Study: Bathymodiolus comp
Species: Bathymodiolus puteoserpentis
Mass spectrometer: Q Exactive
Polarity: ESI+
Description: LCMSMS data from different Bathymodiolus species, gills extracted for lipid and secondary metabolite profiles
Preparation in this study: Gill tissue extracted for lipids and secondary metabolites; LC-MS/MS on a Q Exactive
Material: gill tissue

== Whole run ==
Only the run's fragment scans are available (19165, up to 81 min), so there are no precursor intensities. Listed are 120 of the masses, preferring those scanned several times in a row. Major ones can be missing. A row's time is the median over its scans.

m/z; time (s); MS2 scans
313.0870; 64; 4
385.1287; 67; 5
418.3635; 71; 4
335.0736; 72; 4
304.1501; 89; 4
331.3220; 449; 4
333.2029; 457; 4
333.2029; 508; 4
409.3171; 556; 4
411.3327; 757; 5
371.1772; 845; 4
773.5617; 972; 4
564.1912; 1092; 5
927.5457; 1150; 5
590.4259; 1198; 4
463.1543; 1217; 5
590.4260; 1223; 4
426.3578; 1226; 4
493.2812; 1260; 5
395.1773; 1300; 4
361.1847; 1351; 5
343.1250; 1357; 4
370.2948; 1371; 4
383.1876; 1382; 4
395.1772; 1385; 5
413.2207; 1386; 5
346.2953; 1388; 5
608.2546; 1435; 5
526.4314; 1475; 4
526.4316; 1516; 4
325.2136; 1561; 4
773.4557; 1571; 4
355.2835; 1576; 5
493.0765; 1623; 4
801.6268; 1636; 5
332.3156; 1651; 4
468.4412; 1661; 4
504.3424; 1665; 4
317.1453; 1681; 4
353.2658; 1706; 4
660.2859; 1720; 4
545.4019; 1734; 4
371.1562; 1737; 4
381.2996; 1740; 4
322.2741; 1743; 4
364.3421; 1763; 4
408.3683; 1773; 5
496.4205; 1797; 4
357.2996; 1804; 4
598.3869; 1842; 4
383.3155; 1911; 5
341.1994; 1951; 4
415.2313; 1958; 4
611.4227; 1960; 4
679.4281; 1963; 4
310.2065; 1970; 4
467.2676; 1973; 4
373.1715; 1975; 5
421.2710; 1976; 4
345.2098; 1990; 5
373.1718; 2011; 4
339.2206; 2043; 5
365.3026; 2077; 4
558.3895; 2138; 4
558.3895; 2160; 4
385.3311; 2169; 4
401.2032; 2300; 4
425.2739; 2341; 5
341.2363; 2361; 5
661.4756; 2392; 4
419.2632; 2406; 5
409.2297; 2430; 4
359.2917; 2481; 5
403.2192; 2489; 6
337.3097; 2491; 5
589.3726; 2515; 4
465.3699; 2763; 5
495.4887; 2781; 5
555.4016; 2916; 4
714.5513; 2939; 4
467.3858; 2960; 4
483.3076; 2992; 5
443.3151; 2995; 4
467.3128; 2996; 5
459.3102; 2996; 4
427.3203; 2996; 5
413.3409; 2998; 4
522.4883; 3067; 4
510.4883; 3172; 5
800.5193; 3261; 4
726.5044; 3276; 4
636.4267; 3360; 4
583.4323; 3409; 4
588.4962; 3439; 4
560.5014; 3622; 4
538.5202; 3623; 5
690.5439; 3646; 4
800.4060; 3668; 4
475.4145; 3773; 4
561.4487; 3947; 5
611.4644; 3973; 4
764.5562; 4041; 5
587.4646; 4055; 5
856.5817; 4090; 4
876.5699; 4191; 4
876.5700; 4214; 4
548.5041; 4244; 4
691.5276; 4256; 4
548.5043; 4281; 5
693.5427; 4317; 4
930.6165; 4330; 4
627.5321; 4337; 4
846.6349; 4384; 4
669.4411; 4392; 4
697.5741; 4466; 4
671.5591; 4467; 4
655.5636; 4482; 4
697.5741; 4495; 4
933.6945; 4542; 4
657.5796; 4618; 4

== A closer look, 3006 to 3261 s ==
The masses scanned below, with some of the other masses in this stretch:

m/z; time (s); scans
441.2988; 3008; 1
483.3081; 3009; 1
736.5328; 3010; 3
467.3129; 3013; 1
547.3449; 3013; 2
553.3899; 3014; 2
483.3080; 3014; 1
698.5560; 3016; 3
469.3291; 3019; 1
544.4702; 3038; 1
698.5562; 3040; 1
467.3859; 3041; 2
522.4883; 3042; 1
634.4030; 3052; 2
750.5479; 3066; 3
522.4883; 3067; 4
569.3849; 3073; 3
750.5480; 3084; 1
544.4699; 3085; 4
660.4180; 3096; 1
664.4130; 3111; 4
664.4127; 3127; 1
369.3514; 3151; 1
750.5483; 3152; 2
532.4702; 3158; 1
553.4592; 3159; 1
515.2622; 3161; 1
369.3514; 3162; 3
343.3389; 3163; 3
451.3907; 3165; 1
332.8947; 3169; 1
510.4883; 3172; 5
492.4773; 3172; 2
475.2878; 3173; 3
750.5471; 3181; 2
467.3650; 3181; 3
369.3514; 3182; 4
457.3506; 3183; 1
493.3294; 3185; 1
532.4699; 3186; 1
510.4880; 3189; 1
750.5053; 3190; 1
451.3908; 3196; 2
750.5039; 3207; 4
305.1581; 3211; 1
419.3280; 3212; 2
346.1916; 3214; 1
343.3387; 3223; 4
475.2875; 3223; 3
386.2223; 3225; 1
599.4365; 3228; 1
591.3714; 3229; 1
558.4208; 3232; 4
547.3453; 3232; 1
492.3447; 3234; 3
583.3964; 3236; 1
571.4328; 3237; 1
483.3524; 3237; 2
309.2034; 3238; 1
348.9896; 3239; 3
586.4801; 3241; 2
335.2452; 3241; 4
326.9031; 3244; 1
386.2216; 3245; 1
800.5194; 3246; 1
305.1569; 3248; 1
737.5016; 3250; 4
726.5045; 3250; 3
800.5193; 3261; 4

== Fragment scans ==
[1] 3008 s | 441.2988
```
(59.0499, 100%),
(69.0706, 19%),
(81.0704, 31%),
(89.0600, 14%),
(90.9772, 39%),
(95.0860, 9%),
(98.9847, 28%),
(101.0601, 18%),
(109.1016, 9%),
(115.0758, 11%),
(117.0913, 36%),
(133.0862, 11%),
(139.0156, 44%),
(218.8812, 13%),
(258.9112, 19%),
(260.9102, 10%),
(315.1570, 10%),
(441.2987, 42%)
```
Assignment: Ion formula probably C28H41O4+. Another ion of the same compound would help confirm this. Confidence 0.56.
Peak assignments:
441.2987 = C28H41O4+ (precursor)
117.0913 = C6H13O2+
115.0758 = C6H11O2+
109.1016 = C8H13+
101.0601 = C5H9O2+
95.0860 = C7H11+
81.0704 = C6H9+
69.0706 = C5H9+
59.0499 = C3H7O+

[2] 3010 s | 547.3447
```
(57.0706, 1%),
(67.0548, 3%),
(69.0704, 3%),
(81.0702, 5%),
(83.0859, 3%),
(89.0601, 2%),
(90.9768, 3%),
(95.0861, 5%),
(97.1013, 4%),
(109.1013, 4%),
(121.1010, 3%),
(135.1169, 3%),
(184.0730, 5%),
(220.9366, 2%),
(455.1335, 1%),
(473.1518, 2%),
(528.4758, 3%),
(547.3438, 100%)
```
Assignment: Low-mass fragments fit 135.1169 C10H15+, 121.1010 C9H13+, 109.1013 C8H13+, 97.1013 C7H13+, 95.0861 C7H11+, 89.0601 C4H9O2+, 83.0859 C6H11+, 81.0702 C6H9+, 69.0704 C5H9+, 67.0548 C5H7+. Formula: undetermined. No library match.

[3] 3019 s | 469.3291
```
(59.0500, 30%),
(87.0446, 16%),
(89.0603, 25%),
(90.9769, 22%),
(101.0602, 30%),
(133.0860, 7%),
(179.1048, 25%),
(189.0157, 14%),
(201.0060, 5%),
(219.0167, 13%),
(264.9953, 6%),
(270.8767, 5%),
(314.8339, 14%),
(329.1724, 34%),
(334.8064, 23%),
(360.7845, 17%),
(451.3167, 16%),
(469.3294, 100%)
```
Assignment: Ion formula probably C28H46NaO4+. Confidence 0.68. Class: Benzene and substituted derivatives.
Possible structures for C28H46O4 [M+Na]+ (probability):
bis(5-methyl-2-propan-2-ylhexyl) benzene-1,2-dicarboxylate, CC(C)CCC(COC(=O)c1ccccc1C(=O)OCC(CCC(C)C)C(C)C)C(C)C: 5%
bis(2-propylheptyl) benzene-1,2-dicarboxylate, CCCCCC(CCC)COC(=O)c1ccccc1C(=O)OCC(CCC)CCCCC: 4%
Didecyl phthalate, CCCCCCCCCCOC(=O)c1ccccc1C(=O)OCCCCCCCCCC: 3%
other: 88%
Peak assignments:
469.3294 = C28H46NaO4+ (precursor)
329.1724 = C18H26NaO4+ loss of C10H20
189.0157 = C8H6NaO4+
179.1048 = C9H16NaO2+
101.0602 = C5H9O2+
87.0446 = C4H7O2+
59.0500 = C3H7O+

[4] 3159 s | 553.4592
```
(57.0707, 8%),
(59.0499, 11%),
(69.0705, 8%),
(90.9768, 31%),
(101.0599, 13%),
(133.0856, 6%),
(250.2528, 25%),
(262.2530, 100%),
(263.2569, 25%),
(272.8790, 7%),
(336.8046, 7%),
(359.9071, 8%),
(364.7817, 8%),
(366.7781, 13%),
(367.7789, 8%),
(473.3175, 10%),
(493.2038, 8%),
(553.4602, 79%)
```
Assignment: Low-mass fragments fit 101.0599 C5H9O2+, 69.0705 C5H9+. Formula: undetermined. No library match.

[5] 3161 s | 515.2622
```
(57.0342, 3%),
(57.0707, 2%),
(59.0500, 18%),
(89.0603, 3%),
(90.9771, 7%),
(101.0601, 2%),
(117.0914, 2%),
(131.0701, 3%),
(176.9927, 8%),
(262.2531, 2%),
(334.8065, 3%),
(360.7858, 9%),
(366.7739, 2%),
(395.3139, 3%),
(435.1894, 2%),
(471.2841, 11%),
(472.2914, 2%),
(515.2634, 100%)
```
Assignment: Low-mass fragments fit 117.0914 C6H13O2+, 101.0601 C5H9O2+, 89.0603 C4H9O2+, 57.0342 C3H5O+. Formula: undetermined. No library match.

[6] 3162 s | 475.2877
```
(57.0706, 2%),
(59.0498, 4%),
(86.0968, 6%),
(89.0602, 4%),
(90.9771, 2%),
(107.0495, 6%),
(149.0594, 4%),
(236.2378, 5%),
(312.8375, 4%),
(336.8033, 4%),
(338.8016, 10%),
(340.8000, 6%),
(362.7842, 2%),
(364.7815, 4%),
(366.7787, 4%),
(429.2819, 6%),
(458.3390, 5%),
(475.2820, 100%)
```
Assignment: Low-mass fragments fit 107.0495 C7H7O+, 89.0602 C4H9O2+, 86.0968 C5H12N+, 59.0498 C3H7O+, 57.0706 C4H9+. Formula: undetermined. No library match.

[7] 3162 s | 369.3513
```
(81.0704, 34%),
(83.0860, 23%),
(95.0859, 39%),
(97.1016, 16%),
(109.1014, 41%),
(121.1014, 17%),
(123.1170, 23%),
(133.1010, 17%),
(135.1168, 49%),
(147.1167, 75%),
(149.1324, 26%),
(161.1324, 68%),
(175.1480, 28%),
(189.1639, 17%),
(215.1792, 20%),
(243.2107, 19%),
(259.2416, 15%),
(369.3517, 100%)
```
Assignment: Tentatively 5-beta-cholestan-3-beta,6-beta-diol, CC(C)CCCC(C)C1CCC2C3CC(O)C4CC(O)CCC4(C)C3CCC12C or a related isomer (C27H48O2, [M+H-2H2O]+). Confidence 0.68. Class: Steroids and steroid derivatives.
Peak assignments:
369.3517 = C27H45+ (precursor)
243.2107 = C18H27+ loss of C9H18
215.1792 = C16H23+ loss of C11H22
189.1639 = C14H21+ loss of C13H24
175.1480 = C13H19+ loss of C14H26
161.1324 = C12H17+
149.1324 = C11H17+
147.1167 = C11H15+
135.1168 = C10H15+
133.1010 = C10H13+
123.1170 = C9H15+
121.1014 = C9H13+
109.1014 = C8H13+
97.1016 = C7H13+
95.0859 = C7H11+
83.0860 = C6H11+
81.0704 = C6H9+

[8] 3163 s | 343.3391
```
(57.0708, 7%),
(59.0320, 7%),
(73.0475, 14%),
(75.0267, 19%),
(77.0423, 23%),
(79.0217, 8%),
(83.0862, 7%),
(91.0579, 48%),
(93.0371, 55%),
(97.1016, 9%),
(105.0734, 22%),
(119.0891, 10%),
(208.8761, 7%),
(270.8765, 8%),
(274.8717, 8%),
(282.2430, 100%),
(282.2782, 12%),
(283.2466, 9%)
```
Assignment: Low-mass fragments fit 97.1016 C7H13+, 83.0862 C6H11+. Formula: undetermined. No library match.

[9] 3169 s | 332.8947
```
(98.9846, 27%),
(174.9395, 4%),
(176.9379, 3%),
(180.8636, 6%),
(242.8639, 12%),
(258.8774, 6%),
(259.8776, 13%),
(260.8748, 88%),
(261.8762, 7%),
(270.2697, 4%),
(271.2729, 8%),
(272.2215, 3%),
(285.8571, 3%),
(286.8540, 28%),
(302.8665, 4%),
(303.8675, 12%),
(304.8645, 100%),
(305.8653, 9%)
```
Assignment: Reads as inorganic or metal-containing ion. Confidence 0.80.

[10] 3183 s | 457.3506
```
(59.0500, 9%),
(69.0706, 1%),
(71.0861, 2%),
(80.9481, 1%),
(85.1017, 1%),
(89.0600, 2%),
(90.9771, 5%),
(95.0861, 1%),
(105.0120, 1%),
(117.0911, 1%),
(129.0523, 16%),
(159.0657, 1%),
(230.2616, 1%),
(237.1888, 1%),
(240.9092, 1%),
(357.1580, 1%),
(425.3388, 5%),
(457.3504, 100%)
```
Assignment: Low-mass fragments fit 159.0657 C7H11O4+, 117.0911 C6H13O2+, 95.0861 C7H11+, 89.0600 C4H9O2+, 85.1017 C6H13+, 71.0861 C5H11+, 69.0706 C5H9+. Formula: undetermined. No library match.

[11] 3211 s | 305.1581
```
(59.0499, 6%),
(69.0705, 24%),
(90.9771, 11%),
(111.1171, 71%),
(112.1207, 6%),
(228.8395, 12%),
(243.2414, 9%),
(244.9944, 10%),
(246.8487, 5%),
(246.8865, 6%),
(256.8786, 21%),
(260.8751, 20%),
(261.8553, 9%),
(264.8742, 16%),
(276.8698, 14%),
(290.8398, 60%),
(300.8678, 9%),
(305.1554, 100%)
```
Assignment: Low-mass fragments fit 111.1171 C8H15+, 69.0705 C5H9+, 59.0499 C3H7O+. Formula: undetermined. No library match.

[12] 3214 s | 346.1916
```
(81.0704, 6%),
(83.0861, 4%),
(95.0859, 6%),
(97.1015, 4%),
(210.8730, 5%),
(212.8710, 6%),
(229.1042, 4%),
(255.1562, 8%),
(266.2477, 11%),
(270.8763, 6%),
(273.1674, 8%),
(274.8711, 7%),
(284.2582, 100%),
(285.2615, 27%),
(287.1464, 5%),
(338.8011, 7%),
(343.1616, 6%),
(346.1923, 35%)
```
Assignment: Low-mass fragments fit 95.0859 C7H11+, 81.0704 C6H9+. Formula: undetermined. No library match.

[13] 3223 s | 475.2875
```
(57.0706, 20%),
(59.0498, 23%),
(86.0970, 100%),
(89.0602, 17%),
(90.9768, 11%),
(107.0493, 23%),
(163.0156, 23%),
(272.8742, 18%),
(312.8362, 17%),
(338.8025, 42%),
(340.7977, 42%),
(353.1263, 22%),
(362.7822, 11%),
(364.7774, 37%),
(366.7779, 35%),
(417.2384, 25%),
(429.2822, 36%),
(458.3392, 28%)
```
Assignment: Low-mass fragments fit 107.0493 C7H7O+, 89.0602 C4H9O2+, 86.0970 C5H12N+, 59.0498 C3H7O+, 57.0706 C4H9+. Formula: undetermined. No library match.

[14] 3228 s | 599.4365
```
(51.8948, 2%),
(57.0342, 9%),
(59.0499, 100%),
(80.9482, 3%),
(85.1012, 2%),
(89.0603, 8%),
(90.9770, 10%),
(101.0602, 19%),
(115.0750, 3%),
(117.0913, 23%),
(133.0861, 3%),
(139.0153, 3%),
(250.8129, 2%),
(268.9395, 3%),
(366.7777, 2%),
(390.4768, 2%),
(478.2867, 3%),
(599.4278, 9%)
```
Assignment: Tentatively CC(O)COC(C)COC(C)COC(C)COC(C)COCC(C)OCC(C)OCC(C)OCC(C)OCC(C)O or a related isomer (C30H62O11, [M+H]+). Confidence 0.52. Class: Organooxygen compounds.
Peak assignments:
117.0913 = C6H13O2+
101.0602 = C5H9O2+
89.0603 = C4H9O2+
59.0499 = C3H7O+
57.0342 = C3H5O+

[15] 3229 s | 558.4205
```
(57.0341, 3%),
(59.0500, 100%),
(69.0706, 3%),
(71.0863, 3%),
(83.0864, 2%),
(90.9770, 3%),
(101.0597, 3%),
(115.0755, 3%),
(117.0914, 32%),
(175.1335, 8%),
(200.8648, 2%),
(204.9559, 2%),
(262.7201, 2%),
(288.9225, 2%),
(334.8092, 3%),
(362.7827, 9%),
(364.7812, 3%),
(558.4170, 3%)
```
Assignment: Tentatively PPG (9), CC(O)COC(C)COC(C)COC(C)COC(C)COC(C)COC(C)COC(C)COC(C)CO (C27H56O10, [M+NH4]+). Confidence 0.57. Class: Organooxygen compounds.
Possible structures for C27H56O10 [M+NH4]+ (probability):
PPG (9), CC(O)COC(C)COC(C)COC(C)COC(C)COC(C)COC(C)COC(C)COC(C)CO: 57%
other: 43%
Peak assignments:
558.4170 = C27H60NO10+ (precursor)
175.1335 = C9H19O3+
117.0914 = C6H13O2+
59.0500 = C3H7O+

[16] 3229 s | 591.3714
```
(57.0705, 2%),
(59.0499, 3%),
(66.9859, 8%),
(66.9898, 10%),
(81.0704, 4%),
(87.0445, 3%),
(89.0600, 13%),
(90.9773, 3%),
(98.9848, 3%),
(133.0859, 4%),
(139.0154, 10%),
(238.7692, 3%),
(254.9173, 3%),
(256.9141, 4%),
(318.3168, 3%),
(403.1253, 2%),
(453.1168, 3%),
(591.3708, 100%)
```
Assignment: Low-mass fragments fit 133.0859 C6H13O3+, 89.0600 C4H9O2+, 87.0445 C4H7O2+, 81.0704 C6H9+, 57.0705 C4H9+. Formula: undetermined. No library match.

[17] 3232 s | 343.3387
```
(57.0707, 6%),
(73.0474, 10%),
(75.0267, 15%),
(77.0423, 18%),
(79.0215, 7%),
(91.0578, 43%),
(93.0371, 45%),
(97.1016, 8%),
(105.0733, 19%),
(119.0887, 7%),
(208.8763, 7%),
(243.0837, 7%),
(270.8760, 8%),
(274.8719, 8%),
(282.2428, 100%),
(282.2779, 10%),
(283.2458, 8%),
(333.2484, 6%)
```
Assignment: Low-mass fragments fit 97.1016 C7H13+. Formula: undetermined. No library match.

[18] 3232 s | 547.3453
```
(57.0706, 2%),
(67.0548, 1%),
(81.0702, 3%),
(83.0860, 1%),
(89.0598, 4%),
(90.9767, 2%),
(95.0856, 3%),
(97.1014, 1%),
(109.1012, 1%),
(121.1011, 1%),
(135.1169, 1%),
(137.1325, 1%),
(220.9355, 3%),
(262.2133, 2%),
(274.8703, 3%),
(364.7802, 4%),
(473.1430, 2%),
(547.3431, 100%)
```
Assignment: Low-mass fragments fit 137.1325 C10H17+, 135.1169 C10H15+, 121.1011 C9H13+, 109.1012 C8H13+, 97.1014 C7H13+, 95.0856 C7H11+, 89.0598 C4H9O2+, 83.0860 C6H11+, 81.0702 C6H9+, 67.0548 C5H7+. Formula: undetermined. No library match.

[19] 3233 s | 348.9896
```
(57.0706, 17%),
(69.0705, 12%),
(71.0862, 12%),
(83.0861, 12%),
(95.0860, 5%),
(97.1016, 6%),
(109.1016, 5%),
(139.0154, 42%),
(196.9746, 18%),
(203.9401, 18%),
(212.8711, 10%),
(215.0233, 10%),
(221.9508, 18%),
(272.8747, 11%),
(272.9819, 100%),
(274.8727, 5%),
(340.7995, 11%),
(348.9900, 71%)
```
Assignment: Ion formula C9H18Cl3NaO4P+; adduct and structure open.

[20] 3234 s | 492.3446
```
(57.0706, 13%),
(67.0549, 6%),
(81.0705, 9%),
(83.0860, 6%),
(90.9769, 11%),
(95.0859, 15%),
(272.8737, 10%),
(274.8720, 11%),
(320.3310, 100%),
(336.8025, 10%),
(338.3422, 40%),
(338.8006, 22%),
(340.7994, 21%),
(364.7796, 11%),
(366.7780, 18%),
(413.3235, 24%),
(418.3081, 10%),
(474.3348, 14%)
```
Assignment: Ion formula C25H51NO6P+; adduct and structure open.

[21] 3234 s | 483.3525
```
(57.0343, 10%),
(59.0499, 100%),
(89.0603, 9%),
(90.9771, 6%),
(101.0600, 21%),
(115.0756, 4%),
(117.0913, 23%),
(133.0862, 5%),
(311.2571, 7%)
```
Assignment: Likely PPG (8), CC(O)COC(C)COC(C)COC(C)COC(C)COC(C)COC(C)COC(C)CO or a close isomer (C24H50O9, [M+H]+). Confidence 0.80. Class: Organooxygen compounds.
Possible structures for C24H50O9 [M+H]+ (probability):
PPG (8), CC(O)COC(C)COC(C)COC(C)COC(C)COC(C)COC(C)COC(C)CO: 21%
CC(O)COC(C)COC(C)COC(C)COCC(C)OCC(C)OCC(C)OCC(C)O: 13%
other: 66%
Peak assignments:
133.0862 = C6H13O3+
117.0913 = C6H13O2+
115.0756 = C6H11O2+
101.0600 = C5H9O2+
89.0603 = C4H9O2+
59.0499 = C3H7O+
57.0343 = C3H5O+

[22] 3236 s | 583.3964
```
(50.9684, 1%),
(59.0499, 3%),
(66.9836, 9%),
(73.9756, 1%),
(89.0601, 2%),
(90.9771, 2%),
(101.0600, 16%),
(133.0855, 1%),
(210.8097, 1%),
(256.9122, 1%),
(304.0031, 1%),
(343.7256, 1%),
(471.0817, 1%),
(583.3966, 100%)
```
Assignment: Low-mass fragments fit 101.0600 C5H9O2+, 89.0601 C4H9O2+, 59.0499 C3H7O+. Formula: undetermined. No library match.

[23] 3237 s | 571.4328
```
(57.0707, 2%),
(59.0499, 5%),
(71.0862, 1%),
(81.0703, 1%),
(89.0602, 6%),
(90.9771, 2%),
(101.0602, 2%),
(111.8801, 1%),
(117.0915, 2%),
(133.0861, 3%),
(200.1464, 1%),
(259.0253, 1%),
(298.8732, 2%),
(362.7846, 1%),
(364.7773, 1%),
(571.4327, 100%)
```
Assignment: Low-mass fragments fit 133.0861 C6H13O3+, 117.0915 C6H13O2+, 101.0602 C5H9O2+, 89.0602 C4H9O2+, 81.0703 C6H9+, 71.0862 C5H11+. Formula: undetermined. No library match.

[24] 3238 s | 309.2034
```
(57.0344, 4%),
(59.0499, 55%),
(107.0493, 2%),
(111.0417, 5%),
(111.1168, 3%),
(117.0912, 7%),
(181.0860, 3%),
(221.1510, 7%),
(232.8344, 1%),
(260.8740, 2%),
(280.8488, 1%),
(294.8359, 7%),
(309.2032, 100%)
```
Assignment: Tentatively 2,2,4-Trimethyl-1,3-pentadienol diisobutyrate, CC(C)C(=O)OCC(C)(C)C(OC(=O)C(C)C)C(C)C or a related isomer (C16H30O4, [M+Na]+). Confidence 0.61.
Possible structures for C16H30O4 [M+Na]+ (probability):
2,2,4-Trimethyl-1,3-pentadienol diisobutyrate, CC(C)C(=O)OCC(C)(C)C(OC(=O)C(C)C)C(C)C: 30%
other: 70%
Peak assignments:
309.2032 = C16H30NaO4+ (precursor)
221.1510 = C12H22NaO2+ loss of C4H8O2
117.0912 = C6H13O2+ loss of C10H17NaO2
111.1168 = C8H15+ loss of C8H15NaO4
111.0417 = C4H8NaO2+ loss of C12H22O2
107.0493 = C7H7O+
59.0499 = C3H7O+
57.0344 = C3H5O+

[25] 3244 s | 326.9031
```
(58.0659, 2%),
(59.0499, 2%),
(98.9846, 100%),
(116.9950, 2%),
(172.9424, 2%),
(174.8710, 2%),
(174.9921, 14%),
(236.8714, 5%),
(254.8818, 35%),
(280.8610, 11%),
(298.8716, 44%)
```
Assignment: Reads as inorganic or metal-containing ion. Confidence 0.80.

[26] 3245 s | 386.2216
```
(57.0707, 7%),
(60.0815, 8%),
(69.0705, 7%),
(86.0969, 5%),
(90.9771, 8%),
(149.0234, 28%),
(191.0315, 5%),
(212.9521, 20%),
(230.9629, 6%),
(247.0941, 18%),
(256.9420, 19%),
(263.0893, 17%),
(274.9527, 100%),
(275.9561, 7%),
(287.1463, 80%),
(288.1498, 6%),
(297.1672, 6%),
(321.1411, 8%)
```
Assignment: Low-mass fragments fit 149.0234 C8H5O3+, 86.0969 C5H12N+, 69.0705 C5H9+, 60.0815 C3H10N+. Formula: undetermined. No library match.

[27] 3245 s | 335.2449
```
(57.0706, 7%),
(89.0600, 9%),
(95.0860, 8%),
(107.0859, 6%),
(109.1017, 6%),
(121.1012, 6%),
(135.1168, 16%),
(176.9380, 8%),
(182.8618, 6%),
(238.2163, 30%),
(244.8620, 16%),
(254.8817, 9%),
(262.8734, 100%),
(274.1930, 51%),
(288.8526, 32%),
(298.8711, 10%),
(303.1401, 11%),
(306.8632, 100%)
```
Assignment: Low-mass fragments fit 135.1168 C10H15+, 121.1012 C9H13+, 109.1017 C8H13+, 107.0859 C8H11+, 95.0860 C7H11+, 89.0600 C4H9O2+, 57.0706 C4H9+. Formula: undetermined. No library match.

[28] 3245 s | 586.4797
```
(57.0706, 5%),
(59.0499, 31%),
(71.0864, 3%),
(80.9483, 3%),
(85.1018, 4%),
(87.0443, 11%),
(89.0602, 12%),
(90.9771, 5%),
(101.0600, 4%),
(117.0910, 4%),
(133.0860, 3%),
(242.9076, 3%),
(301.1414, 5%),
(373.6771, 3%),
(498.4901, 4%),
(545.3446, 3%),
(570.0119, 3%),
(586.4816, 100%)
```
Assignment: Low-mass fragments fit 133.0860 C6H13O3+, 117.0910 C6H13O2+, 101.0600 C5H9O2+, 89.0602 C4H9O2+, 87.0443 C4H7O2+, 85.1018 C6H13+, 57.0706 C4H9+. Formula: undetermined. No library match.

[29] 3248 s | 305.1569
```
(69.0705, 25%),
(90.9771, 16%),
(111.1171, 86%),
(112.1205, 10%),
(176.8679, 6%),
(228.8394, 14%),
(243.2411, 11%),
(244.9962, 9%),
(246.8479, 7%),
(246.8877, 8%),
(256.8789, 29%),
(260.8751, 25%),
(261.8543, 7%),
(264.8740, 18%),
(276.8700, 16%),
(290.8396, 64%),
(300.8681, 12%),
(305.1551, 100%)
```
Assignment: Low-mass fragments fit 111.1171 C8H15+, 69.0705 C5H9+. Formula: undetermined. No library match.

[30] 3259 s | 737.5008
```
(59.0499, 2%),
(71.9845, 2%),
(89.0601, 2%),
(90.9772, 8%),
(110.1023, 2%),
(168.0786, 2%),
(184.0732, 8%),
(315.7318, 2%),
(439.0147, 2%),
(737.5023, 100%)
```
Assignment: Low-mass fragments fit 89.0601 C4H9O2+, 59.0499 C3H7O+. Formula: undetermined. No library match.

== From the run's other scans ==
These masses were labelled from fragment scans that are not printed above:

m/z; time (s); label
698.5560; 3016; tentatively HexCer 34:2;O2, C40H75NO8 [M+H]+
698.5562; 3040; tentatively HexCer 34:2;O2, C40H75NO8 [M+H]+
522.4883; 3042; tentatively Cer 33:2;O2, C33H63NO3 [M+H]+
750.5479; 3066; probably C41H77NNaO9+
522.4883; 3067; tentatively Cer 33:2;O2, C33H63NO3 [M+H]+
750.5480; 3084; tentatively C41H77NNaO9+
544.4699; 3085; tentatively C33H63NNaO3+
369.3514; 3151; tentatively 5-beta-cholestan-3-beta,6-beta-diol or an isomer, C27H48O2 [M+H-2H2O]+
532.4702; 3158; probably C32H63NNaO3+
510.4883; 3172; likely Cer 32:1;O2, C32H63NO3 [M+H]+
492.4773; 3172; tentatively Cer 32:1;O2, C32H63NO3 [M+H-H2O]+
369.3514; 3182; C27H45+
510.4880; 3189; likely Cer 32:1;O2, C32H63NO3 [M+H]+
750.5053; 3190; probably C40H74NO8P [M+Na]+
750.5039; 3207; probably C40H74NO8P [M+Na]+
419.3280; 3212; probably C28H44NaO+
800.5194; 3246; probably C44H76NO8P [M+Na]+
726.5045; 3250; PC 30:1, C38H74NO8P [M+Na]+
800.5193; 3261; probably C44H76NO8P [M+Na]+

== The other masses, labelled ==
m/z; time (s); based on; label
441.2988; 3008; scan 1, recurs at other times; tentatively C28H41O4+ (perhaps background, or a peak's tail)
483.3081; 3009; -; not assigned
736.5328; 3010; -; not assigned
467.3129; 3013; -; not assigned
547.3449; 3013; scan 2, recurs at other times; not assigned (perhaps background, or a peak's tail)
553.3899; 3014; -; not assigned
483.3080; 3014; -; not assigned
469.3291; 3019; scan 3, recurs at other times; tentatively C28H46NaO4+ (perhaps background, or a peak's tail)
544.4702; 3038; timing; probably [M+Na]+ of the molecule that gives 522.4883 (tentatively Cer 33:2;O2)
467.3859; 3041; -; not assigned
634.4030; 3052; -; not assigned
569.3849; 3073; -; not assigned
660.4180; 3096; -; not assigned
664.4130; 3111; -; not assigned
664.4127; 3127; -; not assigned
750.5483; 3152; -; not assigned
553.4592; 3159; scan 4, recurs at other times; not assigned (perhaps background, or a peak's tail)
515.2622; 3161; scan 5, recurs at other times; not assigned (perhaps background, or a peak's tail)
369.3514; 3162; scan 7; tentatively 5-beta-cholestan-3-beta,6-beta-diol or an isomer, C27H48O2 [M+H-2H2O]+
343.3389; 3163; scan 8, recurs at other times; not assigned (perhaps background, or a peak's tail)
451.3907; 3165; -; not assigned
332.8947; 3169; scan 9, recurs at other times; probably an inorganic or metal-containing ion (perhaps background, or a peak's tail)
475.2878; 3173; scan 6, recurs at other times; not assigned (perhaps background, or a peak's tail)
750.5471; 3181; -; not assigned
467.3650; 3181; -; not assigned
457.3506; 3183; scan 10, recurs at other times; not assigned (perhaps background, or a peak's tail)
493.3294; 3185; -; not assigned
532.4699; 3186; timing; probably [M+Na]+ of the molecule that gives 510.4880 (likely Cer 32:1;O2)
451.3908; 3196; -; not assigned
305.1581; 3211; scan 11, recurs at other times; not assigned (perhaps background, or a peak's tail)
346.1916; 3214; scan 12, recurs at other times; not assigned (perhaps background, or a peak's tail)
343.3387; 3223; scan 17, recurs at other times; not assigned (perhaps background, or a peak's tail)
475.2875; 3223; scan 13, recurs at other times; not assigned (perhaps background, or a peak's tail)
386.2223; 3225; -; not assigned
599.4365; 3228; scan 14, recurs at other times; tentatively CC(O)COC(C)COC(C)COC(C)COC(C)COCC(C)OCC(C)OCC(C)OCC(C)OCC(C)O or an isomer, C30H62O11 [M+H]+, usually a lab contaminant (perhaps background, or a peak's tail)
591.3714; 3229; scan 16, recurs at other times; not assigned (perhaps background, or a peak's tail)
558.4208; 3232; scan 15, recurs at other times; tentatively PPG (9), C27H56O10 [M+NH4]+, usually a lab contaminant (perhaps background, or a peak's tail)
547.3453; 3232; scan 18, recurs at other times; not assigned (perhaps background, or a peak's tail)
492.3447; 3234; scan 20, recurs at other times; probably C25H51NO6P+ (perhaps background, or a peak's tail)
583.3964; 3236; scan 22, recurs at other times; not assigned (perhaps background, or a peak's tail)
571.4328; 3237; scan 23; not assigned
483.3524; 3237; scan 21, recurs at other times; likely PPG (8) or an isomer, C24H50O9 [M+H]+, usually a lab contaminant (perhaps background, or a peak's tail)
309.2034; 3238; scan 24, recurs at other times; tentatively 2,2,4-Trimethyl-1,3-pentadienol diisobutyrate or an isomer, C16H30O4 [M+Na]+, usually a lab contaminant (perhaps background, or a peak's tail)
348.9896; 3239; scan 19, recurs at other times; probably C9H18Cl3NaO4P+ (perhaps background, or a peak's tail)
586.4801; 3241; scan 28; not assigned
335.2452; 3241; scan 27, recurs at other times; not assigned (perhaps background, or a peak's tail)
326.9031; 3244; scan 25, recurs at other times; probably an inorganic or metal-containing ion (perhaps background, or a peak's tail)
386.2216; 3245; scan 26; not assigned
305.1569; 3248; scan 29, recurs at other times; not assigned (perhaps background, or a peak's tail)
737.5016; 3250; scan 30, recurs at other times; not assigned (perhaps background, or a peak's tail)

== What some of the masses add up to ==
- At 3042 s, 2 masses probably come from one molecule, tentatively Cer 33:2;O2 (C33H63NO3): 522.4883 [M+H]+ and 544.4702 [M+Na]+.
- At 3189 s, 2 masses probably come from one molecule, likely Cer 32:1;O2 (C32H63NO3): 510.4880 [M+H]+ and 532.4699 [M+Na]+.